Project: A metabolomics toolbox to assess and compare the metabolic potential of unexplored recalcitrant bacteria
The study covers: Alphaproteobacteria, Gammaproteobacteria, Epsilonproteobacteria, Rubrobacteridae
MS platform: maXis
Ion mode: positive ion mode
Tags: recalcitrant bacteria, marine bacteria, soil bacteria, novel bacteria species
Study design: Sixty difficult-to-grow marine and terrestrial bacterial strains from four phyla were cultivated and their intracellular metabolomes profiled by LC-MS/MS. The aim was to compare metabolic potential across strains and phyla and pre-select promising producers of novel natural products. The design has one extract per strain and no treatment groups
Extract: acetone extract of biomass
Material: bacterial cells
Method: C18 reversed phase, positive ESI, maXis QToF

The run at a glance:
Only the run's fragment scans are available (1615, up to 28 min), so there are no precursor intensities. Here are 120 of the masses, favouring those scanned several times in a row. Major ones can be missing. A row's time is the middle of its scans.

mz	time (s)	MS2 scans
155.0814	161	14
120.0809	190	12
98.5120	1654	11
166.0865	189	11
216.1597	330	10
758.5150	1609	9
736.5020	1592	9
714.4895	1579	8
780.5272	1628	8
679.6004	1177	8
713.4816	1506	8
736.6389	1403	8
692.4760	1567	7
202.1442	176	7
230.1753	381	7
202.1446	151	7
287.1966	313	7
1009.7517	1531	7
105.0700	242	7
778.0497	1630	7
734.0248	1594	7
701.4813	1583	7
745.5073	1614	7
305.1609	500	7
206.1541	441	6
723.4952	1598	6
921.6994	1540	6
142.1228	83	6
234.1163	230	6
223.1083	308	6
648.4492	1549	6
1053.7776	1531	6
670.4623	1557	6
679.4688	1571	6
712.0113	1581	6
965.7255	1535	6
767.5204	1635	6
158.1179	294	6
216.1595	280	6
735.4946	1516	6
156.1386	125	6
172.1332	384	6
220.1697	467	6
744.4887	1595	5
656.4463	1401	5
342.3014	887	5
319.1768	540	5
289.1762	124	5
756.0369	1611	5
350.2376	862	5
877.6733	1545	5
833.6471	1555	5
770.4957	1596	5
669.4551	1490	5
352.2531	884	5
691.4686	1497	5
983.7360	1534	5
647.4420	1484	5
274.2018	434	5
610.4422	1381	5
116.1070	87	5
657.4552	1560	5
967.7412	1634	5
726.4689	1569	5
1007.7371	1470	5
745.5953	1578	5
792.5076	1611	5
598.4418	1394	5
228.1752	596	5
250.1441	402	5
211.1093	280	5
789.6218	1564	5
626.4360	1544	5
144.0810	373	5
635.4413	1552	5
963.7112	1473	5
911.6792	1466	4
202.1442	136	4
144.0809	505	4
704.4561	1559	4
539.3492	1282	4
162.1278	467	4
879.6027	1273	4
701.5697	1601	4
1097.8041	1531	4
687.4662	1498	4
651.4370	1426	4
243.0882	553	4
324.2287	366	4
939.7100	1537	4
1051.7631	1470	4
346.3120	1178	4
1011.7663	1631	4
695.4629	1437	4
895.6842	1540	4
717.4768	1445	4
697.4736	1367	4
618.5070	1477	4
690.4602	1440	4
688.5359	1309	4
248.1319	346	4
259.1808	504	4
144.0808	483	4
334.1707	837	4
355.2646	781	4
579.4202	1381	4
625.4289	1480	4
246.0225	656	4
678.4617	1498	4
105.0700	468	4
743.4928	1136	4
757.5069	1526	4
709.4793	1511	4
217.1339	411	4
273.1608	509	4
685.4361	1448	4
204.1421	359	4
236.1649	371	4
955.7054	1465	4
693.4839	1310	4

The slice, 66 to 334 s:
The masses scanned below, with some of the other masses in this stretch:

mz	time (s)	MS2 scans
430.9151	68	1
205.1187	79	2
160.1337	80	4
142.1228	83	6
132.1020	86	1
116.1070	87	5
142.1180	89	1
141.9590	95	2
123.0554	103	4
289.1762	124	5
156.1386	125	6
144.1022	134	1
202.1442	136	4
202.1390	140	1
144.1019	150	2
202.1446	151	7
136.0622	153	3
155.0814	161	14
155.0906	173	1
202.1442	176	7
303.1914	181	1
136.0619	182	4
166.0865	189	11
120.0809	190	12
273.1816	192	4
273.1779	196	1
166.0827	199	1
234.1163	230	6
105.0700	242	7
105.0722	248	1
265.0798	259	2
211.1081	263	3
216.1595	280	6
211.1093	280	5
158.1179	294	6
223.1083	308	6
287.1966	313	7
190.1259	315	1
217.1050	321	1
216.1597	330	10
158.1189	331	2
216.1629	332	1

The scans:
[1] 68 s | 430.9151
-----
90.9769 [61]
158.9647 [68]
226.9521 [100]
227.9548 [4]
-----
Reads as salt cluster ion.

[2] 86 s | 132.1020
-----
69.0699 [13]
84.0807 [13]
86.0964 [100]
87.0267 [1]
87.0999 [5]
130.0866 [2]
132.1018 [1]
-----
Tentatively Leucine, CC(C)CC(N)C(=O)O or a related isomer (C6H13NO2, [M+H]+). Likely class: Carboxylic acids and derivatives.
Peak assignments: 69.0699 C5H9+; 84.0807 C5H10N+; 86.0964 C5H12N+; 132.1018 C6H14NO2+ (precursor)

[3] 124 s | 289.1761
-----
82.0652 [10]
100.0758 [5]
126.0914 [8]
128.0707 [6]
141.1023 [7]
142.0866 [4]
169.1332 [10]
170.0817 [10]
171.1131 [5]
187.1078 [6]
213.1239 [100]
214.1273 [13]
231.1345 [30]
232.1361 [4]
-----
Tentative composition C13H25N2O5+. Likely class: Carboxylic acids and derivatives.
Peak assignments: 82.0652 C5H8N+; 100.0758 C5H10NO+; 126.0914 C7H12NO+; 128.0707 C6H10NO2+; 141.1023 C7H13N2O+; 142.0866 C7H12NO2+; 169.1332 C9H17N2O+; 170.0817 C8H12NO3+; 171.1131 C8H15N2O2+; 187.1078 C8H15N2O3+; 213.1239 C10H17N2O3+; 231.1345 C10H19N2O4+

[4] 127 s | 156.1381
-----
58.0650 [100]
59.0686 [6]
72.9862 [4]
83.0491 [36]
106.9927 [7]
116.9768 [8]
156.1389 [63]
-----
Likely Triacetonamine, CC1(C)CC(=O)CC(C)(C)N1 (C9H17NO, [M+H]+). Likely class: Piperidines.
Chance of each structure for C9H17NO [M+H]+: 87% Triacetonamine, CC1(C)CC(=O)CC(C)(C)N1; 13% other
Peak assignments: 58.0650 C3H8N+; 83.0491 C5H7O+; 156.1389 C9H18NO+ (precursor)

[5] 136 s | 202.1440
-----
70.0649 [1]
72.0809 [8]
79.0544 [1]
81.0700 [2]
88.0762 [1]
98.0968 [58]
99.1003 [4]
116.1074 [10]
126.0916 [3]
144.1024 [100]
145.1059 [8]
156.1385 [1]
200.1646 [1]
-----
Likely CC(=O)CC(C)NC(C(=O)O)C(C)C (C10H19NO3, [M+H]+). Likely class: Carboxylic acids and derivatives.
Chance of each structure for C10H19NO3 [M+H]+: 72% CC(=O)CC(C)NC(C(=O)O)C(C)C; 28% other
Peak assignments: 72.0809 C4H10N+ valine immonium; 98.0968 C6H12N+; 116.1074 C6H14NO+; 144.1024 C7H14NO2+ (*C(C)NC(C(=O)O)C(C)C)

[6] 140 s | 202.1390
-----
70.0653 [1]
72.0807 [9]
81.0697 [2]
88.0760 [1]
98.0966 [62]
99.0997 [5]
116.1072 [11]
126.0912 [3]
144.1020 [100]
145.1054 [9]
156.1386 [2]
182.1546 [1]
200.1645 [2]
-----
Fragments with one fitting formula: 98.0966 C6H12N+, 72.0807 C4H10N+.

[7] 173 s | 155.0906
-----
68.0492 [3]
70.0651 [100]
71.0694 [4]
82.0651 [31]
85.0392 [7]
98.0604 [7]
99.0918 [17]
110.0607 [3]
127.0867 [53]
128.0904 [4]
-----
Fragments with one fitting formula: 85.0392 C3H5N2O+.

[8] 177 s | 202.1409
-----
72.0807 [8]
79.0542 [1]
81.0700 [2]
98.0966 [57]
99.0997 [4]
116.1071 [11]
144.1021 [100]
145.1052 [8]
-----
No annotation.

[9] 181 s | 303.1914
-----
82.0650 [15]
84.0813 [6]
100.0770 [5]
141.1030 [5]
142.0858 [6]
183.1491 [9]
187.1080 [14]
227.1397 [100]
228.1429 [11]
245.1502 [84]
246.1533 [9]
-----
Tentative formulas, best first: C14H27N2O5+, score 0.72. If right, neutral C14H26N2O5, [M+H]+. Under C14H27N2O5+: peaks explained: 245.1502 C11H21N2O4+, 227.1397 C11H19N2O3+, 187.1080 C8H15N2O3+, 183.1491 C10H19N2O+, 142.0858 C7H12NO2+, 141.1030 C7H13N2O+, 100.0770 C5H10NO+, 84.0813 C5H10N+, 82.0650 C5H8N+.

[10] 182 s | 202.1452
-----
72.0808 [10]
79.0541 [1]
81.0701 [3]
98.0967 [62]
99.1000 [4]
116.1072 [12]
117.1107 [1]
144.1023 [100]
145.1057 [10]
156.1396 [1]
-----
[M+H]+ of C10H19NO3; best candidate, uncertain: CC(=O)CC(C)NC(C(=O)O)C(C)C. Likely class: Carboxylic acids and derivatives. This scan alone may not settle the call.
Chance of each structure for C10H19NO3 [M+H]+: 59% CC(=O)CC(C)NC(C(=O)O)C(C)C; 41% other
Peak assignments: 72.0808 C4H10N+; 98.0967 C6H12N+; 116.1072 C6H14NO+; 144.1023 C7H14NO2+

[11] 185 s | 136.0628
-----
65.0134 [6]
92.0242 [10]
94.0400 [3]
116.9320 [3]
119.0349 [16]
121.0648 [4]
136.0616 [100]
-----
Ion formula C5H6N5+; adduct and structure open. This scan alone may not settle the call.
Peak assignments: 65.0134 C3HN2+; 92.0242 C4H2N3+; 94.0400 C4H4N3+; 119.0349 C5H3N4+; 136.0616 C5H6N5+ (precursor)

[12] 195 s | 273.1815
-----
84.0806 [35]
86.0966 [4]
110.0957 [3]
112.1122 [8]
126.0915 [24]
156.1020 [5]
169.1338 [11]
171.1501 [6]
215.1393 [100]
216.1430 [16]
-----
Likely CC(=O)CC(C)NCCCCC(NC(C)=O)C(=O)O (C13H24N2O4, [M+H]+). Likely class: Carboxylic acids and derivatives.
Chance of each structure for C13H24N2O4 [M+H]+: 73% CC(=O)CC(C)NCCCCC(NC(C)=O)C(=O)O; 27% other
Peak assignments: 84.0806 C5H10N+; 112.1122 C7H14N+; 126.0915 C7H12NO+; 156.1020 C8H14NO2+; 169.1338 C9H17N2O+; 171.1501 C9H19N2O+; 215.1393 C10H19N2O3+ (*C(C)NCCCCC(NC(C)=O)C(=O)O)

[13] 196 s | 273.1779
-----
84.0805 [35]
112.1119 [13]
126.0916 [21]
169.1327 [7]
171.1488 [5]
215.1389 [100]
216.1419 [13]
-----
Unknown.

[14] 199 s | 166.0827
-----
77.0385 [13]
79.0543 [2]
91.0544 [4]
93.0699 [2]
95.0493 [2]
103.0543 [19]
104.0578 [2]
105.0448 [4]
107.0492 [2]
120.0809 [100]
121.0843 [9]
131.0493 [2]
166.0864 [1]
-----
Unassigned.

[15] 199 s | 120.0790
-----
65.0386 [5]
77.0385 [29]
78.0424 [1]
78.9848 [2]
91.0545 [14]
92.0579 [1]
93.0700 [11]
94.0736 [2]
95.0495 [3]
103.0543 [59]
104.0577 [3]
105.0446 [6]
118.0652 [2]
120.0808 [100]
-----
Fragments with one fitting formula: 103.0543 C8H7+, 93.0700 C7H9+, 77.0385 C6H5+, 65.0386 C5H5+.

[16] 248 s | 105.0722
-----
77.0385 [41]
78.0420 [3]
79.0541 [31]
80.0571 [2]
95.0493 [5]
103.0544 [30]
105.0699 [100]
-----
Not annotated.

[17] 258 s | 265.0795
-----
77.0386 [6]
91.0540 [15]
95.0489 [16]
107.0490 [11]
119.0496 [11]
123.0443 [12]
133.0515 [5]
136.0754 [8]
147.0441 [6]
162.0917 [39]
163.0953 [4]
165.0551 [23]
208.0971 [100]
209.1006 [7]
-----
Ion formula C10H14N2NaO5+; adduct and structure open. Another ion of the same compound would help confirm this. Much of the strong signal is not assigned to this ion.

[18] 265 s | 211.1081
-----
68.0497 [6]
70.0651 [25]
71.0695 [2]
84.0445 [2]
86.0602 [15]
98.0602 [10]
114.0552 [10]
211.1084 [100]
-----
Tentatively Cyclic-Pro-hyp, O=C1C2CC(O)CN2C(=O)C2CCCN12 or a related isomer (C10H14N2O3, [M+H]+). Likely class: Carboxylic acids and derivatives.
Peak assignments: 68.0497 C4H6N+; 70.0651 C4H8N+; 84.0445 C4H6NO+; 86.0602 C4H8NO+; 98.0602 C5H8NO+; 114.0552 C5H8NO2+; 211.1084 C10H15N2O3+ (precursor)

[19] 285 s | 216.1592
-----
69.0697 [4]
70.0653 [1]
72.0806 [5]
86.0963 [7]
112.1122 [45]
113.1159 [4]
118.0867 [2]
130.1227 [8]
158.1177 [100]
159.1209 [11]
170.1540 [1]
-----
Ion C11H22NO3+, likely [M+H]+ of C11H21NO3; structure open. Likely class: Carboxylic acids and derivatives.
Chance of each structure for C11H21NO3 [M+H]+: 38% CCC(C)C(NC(C)CC(C)=O)C(=O)O; 3% CC(=O)CC(C)NC(CC(C)C)C(=O)O; 59% other
Peak assignments: 69.0697 C5H9+; 72.0806 C4H10N+; 86.0963 C5H12N+; 112.1122 C7H14N+; 130.1227 C7H16NO+; 158.1177 C8H16NO2+

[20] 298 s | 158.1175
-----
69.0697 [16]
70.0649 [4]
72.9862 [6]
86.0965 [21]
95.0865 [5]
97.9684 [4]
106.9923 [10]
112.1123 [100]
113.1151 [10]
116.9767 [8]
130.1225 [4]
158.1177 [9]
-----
Ion C8H16NO2+, likely [M+H]+ of C8H15NO2; structure open. Likely class: Carboxylic acids and derivatives.
Peak assignments: 69.0697 C5H9+; 86.0965 C5H12N+; 95.0865 C7H11+; 112.1123 C7H14N+; 158.1177 C8H16NO2+ (precursor)

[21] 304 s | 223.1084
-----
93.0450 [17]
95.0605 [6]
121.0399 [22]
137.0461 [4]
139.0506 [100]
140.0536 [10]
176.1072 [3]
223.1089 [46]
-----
Ion C11H15N2O3+, likely [M+H]+ of C11H14N2O3; structure open.
Peak assignments: 93.0450 C5H5N2+; 95.0605 C5H7N2+; 121.0399 C6H5N2O+; 139.0506 C6H7N2O2+; 223.1089 C11H15N2O3+ (precursor)

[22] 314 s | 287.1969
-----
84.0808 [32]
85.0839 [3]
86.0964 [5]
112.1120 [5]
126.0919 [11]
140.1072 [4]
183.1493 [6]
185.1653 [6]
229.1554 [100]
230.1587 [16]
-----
Ion C14H27N2O4+, likely [M+H]+ of C14H26N2O4; structure open. Likely class: Carboxylic acids and derivatives.
Peak assignments: 84.0808 C5H10N+; 86.0964 C5H12N+; 112.1120 C7H14N+; 126.0919 C7H12NO+; 183.1493 C10H19N2O+; 185.1653 C10H21N2O+; 229.1554 C11H21N2O3+

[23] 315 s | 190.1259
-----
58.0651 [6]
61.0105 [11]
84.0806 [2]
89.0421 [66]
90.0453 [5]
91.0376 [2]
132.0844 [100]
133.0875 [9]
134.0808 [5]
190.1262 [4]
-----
Ion C9H20NOS+, likely [M+H]+ of C9H19NOS; structure open. Likely class: Organooxygen compounds.
Chance of each structure for C9H19NOS [M+H]+: 20% CSCCCNC(C)CC(C)=O (in silico); 80% other
Peak assignments: 58.0651 C3H8N+; 61.0105 C2H5S+; 89.0421 C4H9S+; 132.0844 C6H14NS+; 190.1262 C9H20NOS+ (precursor)

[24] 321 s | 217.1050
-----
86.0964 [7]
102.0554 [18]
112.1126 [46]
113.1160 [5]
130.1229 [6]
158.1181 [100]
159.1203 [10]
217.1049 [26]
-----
Fragments with one fitting formula: 112.1126 C7H14N+, 86.0964 C5H12N+.

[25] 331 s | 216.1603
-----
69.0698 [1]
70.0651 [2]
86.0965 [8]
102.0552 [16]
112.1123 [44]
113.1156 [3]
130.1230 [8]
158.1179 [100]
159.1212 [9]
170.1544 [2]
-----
Ion C11H22NO3+, likely [M+H]+ of C11H21NO3; structure open. Likely class: Carboxylic acids and derivatives.
Chance of each structure for C11H21NO3 [M+H]+: 38% CCC(C)C(NC(C)CC(C)=O)C(=O)O; 3% CC(=O)CC(C)NC(CC(C)C)C(=O)O; 59% other
Peak assignments: 86.0965 C5H12N+; 102.0552 C4H8NO2+; 112.1123 C7H14N+; 130.1230 C7H16NO+; 158.1179 C8H16NO2+

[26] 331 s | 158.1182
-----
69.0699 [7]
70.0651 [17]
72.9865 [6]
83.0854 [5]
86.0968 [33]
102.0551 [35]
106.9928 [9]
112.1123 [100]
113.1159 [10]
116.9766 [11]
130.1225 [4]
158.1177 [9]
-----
Ion C8H16NO2+, likely [M+H]+ of C8H15NO2; structure open. Likely class: Carboxylic acids and derivatives.
Peak assignments: 69.0699 C5H9+; 70.0651 C4H8N+; 83.0854 C6H11+; 86.0968 C5H12N+; 102.0551 C4H8NO2+; 112.1123 C7H14N+; 130.1225 C7H16NO+; 158.1177 C8H16NO2+ (precursor)

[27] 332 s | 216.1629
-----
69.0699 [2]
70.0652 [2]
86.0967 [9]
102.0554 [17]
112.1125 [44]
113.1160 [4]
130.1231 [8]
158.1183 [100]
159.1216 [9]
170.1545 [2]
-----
Not annotated.

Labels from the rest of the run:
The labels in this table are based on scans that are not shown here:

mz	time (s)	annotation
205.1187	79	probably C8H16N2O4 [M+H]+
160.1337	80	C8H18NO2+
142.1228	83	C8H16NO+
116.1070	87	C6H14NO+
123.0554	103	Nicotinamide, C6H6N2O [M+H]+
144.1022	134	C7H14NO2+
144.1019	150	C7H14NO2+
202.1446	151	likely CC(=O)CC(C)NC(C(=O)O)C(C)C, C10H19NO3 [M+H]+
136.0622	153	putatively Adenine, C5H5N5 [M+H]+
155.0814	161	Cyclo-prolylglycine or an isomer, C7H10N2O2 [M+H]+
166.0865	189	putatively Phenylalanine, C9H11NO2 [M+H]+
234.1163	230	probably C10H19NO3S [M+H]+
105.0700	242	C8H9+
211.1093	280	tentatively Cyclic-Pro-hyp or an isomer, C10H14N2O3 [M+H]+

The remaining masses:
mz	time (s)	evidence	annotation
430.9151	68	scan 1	probably a salt cluster ion
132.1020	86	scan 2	tentatively Leucine or an isomer, C6H13NO2 [M+H]+
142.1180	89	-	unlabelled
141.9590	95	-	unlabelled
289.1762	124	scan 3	tentatively C13H25N2O5+
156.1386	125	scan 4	likely Triacetonamine, C9H17NO [M+H]+, usually a lab contaminant
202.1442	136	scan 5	likely CC(=O)CC(C)NC(C(=O)O)C(C)C, C10H19NO3 [M+H]+
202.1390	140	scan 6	unlabelled
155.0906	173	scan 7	unlabelled
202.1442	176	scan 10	tentatively CC(=O)CC(C)NC(C(=O)O)C(C)C, C10H19NO3 [M+H]+
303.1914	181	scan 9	unlabelled
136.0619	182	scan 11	probably C5H6N5+
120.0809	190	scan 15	unlabelled
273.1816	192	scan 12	likely CC(=O)CC(C)NCCCCC(NC(C)=O)C(=O)O, C13H24N2O4 [M+H]+
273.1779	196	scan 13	unlabelled
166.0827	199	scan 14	unlabelled
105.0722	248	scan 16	unlabelled
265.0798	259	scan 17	probably C10H14N2NaO5+ (the spectrum may be mixed)
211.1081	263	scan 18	tentatively Cyclic-Pro-hyp or an isomer, C10H14N2O3 [M+H]+
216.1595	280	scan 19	probably C11H21NO3 [M+H]+
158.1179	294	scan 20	probably C8H15NO2 [M+H]+
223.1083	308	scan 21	probably C11H14N2O3 [M+H]+
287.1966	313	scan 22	probably C14H26N2O4 [M+H]+
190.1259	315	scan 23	probably C9H19NOS [M+H]+
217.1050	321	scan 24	unlabelled
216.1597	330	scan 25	probably C11H21NO3 [M+H]+
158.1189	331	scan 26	probably C8H15NO2 [M+H]+
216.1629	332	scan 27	unlabelled